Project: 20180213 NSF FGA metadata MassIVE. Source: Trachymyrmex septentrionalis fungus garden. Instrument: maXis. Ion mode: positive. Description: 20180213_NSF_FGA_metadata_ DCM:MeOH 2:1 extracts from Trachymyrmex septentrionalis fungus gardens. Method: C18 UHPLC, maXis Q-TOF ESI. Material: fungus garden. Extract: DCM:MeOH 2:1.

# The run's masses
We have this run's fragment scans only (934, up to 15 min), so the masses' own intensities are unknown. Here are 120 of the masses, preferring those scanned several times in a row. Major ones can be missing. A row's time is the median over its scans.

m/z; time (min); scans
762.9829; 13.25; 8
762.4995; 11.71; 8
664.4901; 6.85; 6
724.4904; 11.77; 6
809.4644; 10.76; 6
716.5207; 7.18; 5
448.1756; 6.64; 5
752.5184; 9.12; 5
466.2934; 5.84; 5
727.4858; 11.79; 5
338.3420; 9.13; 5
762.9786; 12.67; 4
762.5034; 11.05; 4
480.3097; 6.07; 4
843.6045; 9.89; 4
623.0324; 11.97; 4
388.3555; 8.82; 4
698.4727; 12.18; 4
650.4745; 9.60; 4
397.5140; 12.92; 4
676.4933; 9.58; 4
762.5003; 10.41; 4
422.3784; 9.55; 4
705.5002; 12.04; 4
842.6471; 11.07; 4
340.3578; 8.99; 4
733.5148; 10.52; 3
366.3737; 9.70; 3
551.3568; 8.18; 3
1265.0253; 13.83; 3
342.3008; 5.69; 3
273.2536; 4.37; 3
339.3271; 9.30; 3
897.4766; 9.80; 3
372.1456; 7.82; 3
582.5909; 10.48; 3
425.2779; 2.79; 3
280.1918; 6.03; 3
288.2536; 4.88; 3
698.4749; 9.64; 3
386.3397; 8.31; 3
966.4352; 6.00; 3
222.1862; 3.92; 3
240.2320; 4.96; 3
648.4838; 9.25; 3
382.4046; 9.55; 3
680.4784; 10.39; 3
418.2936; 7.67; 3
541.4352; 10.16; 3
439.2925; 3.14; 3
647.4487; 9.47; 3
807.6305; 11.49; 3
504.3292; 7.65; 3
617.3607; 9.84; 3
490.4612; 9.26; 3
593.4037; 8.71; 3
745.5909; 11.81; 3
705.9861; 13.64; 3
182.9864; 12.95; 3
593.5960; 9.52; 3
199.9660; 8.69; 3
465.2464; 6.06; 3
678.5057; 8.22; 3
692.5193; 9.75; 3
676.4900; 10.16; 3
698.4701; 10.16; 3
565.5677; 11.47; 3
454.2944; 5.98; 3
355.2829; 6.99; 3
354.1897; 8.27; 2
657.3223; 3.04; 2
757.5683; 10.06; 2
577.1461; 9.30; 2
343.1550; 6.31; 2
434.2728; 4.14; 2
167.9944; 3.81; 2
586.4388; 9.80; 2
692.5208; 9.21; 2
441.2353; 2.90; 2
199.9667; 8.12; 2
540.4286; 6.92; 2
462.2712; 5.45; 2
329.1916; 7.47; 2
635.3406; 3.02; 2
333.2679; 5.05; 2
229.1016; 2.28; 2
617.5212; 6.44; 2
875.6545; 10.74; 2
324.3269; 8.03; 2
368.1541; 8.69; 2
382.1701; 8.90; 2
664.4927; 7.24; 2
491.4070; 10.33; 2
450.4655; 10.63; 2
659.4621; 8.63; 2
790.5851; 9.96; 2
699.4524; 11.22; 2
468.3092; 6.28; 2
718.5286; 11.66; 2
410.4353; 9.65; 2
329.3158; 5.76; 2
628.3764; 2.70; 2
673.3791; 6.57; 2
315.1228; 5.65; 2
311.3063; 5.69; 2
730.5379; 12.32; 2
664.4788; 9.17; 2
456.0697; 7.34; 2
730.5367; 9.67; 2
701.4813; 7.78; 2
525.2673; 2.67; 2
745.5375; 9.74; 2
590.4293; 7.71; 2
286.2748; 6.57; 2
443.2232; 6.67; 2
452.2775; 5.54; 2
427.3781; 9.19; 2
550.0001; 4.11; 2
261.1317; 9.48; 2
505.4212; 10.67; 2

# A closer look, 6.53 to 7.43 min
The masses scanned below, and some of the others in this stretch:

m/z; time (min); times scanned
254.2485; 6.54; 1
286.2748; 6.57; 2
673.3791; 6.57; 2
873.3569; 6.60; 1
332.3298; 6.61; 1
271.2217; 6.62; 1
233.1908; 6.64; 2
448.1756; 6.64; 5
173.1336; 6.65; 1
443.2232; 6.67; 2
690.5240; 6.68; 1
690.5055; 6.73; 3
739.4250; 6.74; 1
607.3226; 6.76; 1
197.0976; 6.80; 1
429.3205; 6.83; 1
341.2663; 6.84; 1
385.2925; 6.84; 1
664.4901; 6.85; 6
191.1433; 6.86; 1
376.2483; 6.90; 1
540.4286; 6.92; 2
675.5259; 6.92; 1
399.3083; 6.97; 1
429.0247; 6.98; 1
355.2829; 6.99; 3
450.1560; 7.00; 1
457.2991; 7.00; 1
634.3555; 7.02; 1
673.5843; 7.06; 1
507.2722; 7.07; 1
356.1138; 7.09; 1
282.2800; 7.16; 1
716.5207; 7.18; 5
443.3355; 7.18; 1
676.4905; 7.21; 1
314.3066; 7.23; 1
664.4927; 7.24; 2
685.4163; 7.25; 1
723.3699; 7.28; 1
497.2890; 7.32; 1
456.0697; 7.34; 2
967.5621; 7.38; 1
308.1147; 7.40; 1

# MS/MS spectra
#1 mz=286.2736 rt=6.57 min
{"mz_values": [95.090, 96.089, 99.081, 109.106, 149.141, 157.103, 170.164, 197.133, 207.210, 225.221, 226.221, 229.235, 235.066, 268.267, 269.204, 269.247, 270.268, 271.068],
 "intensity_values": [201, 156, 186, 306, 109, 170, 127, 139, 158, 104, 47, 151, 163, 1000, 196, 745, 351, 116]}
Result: Composition C17H36NO2+; not identified further. Much of the strong signal is not assigned to this ion.

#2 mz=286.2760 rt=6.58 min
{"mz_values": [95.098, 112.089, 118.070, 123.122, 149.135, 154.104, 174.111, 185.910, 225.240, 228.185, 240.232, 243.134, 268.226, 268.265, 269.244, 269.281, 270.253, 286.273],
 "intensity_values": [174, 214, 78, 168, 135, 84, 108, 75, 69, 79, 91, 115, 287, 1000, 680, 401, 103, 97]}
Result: Composition C17H36NO2+; not identified further. This scan alone may not settle the call. Much of the strong signal is not assigned to this ion.

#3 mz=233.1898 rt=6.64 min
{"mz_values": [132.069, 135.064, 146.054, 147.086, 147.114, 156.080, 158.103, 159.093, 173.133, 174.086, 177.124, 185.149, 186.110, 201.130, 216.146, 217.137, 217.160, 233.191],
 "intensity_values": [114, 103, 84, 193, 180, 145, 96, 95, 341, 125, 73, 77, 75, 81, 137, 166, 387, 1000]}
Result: Ion formula probably C16H25O+.

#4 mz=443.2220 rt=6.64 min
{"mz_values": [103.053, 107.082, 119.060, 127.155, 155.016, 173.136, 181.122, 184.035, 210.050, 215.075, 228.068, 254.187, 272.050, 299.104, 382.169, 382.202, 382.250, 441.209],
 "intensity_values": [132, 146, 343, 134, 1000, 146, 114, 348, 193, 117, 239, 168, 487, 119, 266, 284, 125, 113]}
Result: No formula scored well. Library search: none.

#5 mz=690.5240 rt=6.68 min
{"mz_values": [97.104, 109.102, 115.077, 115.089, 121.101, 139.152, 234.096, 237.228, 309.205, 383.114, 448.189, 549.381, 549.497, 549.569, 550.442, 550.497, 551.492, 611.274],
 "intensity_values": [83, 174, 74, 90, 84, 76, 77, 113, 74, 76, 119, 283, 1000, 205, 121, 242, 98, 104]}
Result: Small ions: 121.101 C9H13+, 109.102 C8H13+. No formula scored well. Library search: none.

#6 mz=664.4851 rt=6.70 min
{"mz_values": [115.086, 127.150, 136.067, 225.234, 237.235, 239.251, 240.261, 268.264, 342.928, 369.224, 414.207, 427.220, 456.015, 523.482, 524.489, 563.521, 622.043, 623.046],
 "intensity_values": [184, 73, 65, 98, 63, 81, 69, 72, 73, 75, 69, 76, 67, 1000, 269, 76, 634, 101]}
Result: Ion formula probably C35H71NO8P+. This scan alone may not settle the call.

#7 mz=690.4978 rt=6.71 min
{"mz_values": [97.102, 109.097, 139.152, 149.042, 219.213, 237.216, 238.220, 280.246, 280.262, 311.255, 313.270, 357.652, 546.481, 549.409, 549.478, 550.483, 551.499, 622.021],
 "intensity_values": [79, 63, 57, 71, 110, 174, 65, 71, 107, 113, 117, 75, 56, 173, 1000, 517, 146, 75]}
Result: Losses from the precursor: C2H8NO4P to 549.478. Small ions: 97.102 C7H13+. No formula scored well. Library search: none.

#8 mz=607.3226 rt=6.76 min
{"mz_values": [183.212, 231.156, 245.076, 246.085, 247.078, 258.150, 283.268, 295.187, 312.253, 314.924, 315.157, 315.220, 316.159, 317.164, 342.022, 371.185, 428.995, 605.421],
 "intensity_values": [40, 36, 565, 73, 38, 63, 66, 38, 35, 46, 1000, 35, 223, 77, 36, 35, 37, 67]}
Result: Composition C34H48NaO8+; not identified further. (p = 0.97). Likely class: Benzene and substituted derivatives.
Peak formulas, by exact mass: 245.076 C12H14NaO4+

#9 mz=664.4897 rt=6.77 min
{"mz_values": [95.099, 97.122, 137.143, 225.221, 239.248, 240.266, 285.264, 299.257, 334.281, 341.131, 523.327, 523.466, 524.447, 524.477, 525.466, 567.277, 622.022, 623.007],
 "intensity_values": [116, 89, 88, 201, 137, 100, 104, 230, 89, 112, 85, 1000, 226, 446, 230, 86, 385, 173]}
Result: Level 3: PE 30:0 | C35H70NO8P | [M+H]+.
Peak formulas, by exact mass: 225.221 C15H29O+; 240.266 C16H34N+; 299.257 C18H35O3+; 524.447 C28H63NO5P+

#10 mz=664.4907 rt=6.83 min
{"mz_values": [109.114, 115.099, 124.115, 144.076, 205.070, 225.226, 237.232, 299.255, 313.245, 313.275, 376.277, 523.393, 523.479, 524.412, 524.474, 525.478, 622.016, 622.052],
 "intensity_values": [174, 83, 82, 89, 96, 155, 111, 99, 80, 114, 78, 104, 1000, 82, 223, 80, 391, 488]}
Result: Ion formula probably C35H71NO8P+.

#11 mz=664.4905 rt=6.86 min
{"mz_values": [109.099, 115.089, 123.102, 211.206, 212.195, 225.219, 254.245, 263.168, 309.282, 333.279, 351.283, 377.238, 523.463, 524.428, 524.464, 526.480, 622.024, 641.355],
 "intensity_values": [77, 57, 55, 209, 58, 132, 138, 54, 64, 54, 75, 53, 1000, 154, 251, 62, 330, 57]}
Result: Likely formula C35H70NO8P ([M+H]+, ion C35H71NO8P+). (p = 0.98). Likely class: Glycerophospholipids.
Peak formulas, by exact mass: 211.206 C14H27O+; 225.219 C15H29O+; 254.245 C16H32NO+; 333.279 C22H37O2+; 524.428 C31H58NO5+; 526.480 C32H64NO4+

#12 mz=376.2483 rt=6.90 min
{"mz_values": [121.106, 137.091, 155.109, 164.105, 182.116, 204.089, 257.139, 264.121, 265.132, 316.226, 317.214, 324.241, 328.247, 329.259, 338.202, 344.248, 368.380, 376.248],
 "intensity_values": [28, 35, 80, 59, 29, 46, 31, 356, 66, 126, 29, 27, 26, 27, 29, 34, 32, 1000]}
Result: Ion formula probably C22H34NO4+. (p = 0.72).
Peak formulas, by exact mass: 264.121 C14H18NO4+; 316.226 C20H30NO2+; 376.248 C22H34NO4+ precursor

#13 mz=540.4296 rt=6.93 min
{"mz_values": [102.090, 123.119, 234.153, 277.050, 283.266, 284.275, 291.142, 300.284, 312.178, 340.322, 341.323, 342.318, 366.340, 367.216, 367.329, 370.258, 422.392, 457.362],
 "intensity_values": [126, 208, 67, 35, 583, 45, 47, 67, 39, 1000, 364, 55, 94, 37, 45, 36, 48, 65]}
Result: Ion formula probably C31H58NO6+. This scan alone may not settle the call.

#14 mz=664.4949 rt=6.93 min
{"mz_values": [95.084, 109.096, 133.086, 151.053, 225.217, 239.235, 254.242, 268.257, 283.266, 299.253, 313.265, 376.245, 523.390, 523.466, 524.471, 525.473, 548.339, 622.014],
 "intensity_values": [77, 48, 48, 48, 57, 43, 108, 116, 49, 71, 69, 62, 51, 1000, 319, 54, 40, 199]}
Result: Ion formula probably C35H71NO8P+. (p = 0.84). Likely class: Glycerophospholipids.
Peak formulas, by exact mass: 95.084 C7H11+; 239.235 C16H31O+

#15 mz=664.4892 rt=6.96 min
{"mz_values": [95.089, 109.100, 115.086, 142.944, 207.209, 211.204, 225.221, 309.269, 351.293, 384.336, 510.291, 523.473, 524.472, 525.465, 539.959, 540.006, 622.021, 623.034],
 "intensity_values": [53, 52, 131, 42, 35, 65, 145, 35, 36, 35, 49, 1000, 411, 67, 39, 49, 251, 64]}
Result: PE 30:0, C35H70NO8P, [M+H]+; phosphatidylethanolamine by its class-specific fragments.
Peak formulas, by exact mass: 109.100 C8H13+; 211.204 C14H27O+; 225.221 C15H29O+; 523.473 C33H63O4+

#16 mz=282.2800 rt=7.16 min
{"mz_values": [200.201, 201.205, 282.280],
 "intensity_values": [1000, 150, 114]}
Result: Likely formula C18H35NO ([M+H]+, ion C18H36NO+). (p = 0.99).
Ranked candidates for C18H35NO [M+H]+: 0.46 N-cyclohexyldodecanamide, CCCCCCCCCCCC(=O)NC1CCCCC1; 0.54 something else
Peak formulas, by exact mass: 200.201 C12H26NO+; 282.280 C18H36NO+ precursor

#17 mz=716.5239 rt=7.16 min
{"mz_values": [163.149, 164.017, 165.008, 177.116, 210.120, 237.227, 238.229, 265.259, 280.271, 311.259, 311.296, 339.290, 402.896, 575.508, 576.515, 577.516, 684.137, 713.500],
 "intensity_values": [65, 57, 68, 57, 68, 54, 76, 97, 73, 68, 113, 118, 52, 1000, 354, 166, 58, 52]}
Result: Lipid: PE 34:2 (C39H74NO8P, [M+H]+).
Peak formulas, by exact mass: 163.149 C12H19+; 311.259 C19H35O3+; 311.296 C20H39O2+; 339.290 C21H39O3+

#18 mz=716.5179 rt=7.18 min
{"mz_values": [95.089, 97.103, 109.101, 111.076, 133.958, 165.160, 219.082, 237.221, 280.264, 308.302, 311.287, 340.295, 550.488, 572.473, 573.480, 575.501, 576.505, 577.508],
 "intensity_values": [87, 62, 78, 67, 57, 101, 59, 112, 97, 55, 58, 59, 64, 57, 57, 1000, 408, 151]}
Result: Level 3: PE 34:2 | C39H74NO8P | [M+H]+. Only the total of carbons and double bonds is known.
Peak formulas, by exact mass: 109.101 C8H13+; 219.082 C16H11O+; 237.221 C16H29O+; 280.264 C18H34NO+; 575.501 C37H67O4+

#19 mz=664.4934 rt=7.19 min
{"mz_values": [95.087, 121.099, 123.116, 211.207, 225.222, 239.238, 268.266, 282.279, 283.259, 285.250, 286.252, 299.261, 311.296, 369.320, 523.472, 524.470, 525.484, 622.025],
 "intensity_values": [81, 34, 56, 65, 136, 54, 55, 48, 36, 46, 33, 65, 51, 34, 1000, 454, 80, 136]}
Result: phosphatidylethanolamine; PE 30:0; C35H70NO8P; [M+H]+.
Peak formulas, by exact mass: 123.116 C9H15+; 211.207 C14H27O+; 225.222 C15H29O+; 239.238 C16H31O+; 282.279 C18H36NO+; 311.296 C20H39O2+; 523.472 C33H63O4+; 525.484 C33H65O4+

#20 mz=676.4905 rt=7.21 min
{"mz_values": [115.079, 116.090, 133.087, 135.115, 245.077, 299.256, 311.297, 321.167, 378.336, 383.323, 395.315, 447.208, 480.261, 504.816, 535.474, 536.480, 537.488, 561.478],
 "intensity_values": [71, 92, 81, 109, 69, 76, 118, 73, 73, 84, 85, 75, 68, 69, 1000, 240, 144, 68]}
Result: Level 3: PE 31:1 | C36H70NO8P | [M+H]+. Sum composition; the individual chains are not resolved.
Peak formulas, by exact mass: 245.077 C7H18O7P+; 299.256 C18H35O3+; 321.167 C18H25O5+; 378.336 C24H44NO2+; 395.315 C24H43O4+; 535.474 C34H63O4+; 537.488 C34H65O4+

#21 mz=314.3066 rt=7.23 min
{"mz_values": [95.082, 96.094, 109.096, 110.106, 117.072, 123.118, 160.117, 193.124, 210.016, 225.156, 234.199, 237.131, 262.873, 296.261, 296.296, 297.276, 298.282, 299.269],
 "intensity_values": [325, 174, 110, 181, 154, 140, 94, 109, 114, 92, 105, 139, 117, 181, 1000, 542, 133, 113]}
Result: Tentatively Heptadecanoyl Ethanolamide, CCCCCCCCCCCCCCCCC(=O)NCCO or a related isomer (C19H39NO2, [M+H]+). (p = 0.53).
Peak formulas, by exact mass: 123.118 C9H15+; 296.296 C19H38NO+; 297.276 C19H37O2+

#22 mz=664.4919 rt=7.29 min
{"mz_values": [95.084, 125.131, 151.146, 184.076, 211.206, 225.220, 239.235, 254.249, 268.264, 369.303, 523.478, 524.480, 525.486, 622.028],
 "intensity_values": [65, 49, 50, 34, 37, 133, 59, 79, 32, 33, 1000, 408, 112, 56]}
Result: Composition C35H71NO8P+; not identified further.

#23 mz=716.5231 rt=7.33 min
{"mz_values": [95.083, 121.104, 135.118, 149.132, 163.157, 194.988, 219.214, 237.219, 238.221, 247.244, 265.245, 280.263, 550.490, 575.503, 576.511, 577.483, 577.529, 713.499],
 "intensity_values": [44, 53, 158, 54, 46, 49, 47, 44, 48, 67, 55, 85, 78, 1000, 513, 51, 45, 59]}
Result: [M+H]+ of PE 34:2, C39H74NO8P (rule-based lipid annotation). Only the total of carbons and double bonds is known.
Peak formulas, by exact mass: 135.118 C10H15+; 149.132 C11H17+; 237.219 C16H29O+; 280.263 C18H34NO+; 550.490 C31H69NO4P+; 575.503 C37H67O4+; 576.511 C33H71NO4P+; 577.483 C36H65O5+

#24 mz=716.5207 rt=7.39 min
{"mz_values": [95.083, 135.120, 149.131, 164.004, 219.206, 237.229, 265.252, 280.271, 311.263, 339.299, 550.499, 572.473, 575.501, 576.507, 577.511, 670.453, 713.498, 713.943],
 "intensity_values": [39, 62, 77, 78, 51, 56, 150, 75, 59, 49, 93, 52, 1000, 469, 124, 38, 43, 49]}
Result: phosphatidylethanolamine; PE 34:2; C39H74NO8P; [M+H]+.
Peak formulas, by exact mass: 149.131 C11H17+; 265.252 C18H33O+; 575.501 C37H67O4+

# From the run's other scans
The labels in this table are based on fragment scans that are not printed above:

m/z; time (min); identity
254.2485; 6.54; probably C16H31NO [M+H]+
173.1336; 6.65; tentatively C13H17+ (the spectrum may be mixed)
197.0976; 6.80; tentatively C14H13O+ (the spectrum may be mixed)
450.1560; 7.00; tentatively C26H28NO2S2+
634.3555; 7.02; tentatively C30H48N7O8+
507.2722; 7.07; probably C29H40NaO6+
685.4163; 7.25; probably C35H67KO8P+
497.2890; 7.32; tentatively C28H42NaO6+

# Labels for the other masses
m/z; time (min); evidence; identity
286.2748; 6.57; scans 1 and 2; probably C17H36NO2+ (the spectrum may be mixed)
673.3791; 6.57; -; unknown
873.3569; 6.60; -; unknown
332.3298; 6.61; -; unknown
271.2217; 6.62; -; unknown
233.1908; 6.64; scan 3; tentatively C16H25O+
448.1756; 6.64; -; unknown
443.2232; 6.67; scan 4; unknown
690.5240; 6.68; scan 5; unknown
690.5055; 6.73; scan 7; unknown
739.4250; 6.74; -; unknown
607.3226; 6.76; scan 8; C34H48NaO8+
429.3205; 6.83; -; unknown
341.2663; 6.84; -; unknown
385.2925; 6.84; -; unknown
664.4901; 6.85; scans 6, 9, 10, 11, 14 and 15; PE 30:0, C35H70NO8P [M+H]+
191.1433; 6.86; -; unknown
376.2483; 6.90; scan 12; tentatively C22H34NO4+
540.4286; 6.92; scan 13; tentatively C31H58NO6+
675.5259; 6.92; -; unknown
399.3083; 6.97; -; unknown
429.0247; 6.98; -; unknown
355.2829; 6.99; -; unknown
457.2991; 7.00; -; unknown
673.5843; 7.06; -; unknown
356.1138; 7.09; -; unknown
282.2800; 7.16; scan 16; probably C18H35NO [M+H]+
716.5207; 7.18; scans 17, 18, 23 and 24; PE 34:2, C39H74NO8P [M+H]+
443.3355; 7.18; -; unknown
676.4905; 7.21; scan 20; PE 31:1, C36H70NO8P [M+H]+
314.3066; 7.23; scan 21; tentatively Heptadecanoyl Ethanolamide or an isomer, C19H39NO2 [M+H]+
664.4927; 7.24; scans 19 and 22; PE 30:0, C35H70NO8P [M+H]+
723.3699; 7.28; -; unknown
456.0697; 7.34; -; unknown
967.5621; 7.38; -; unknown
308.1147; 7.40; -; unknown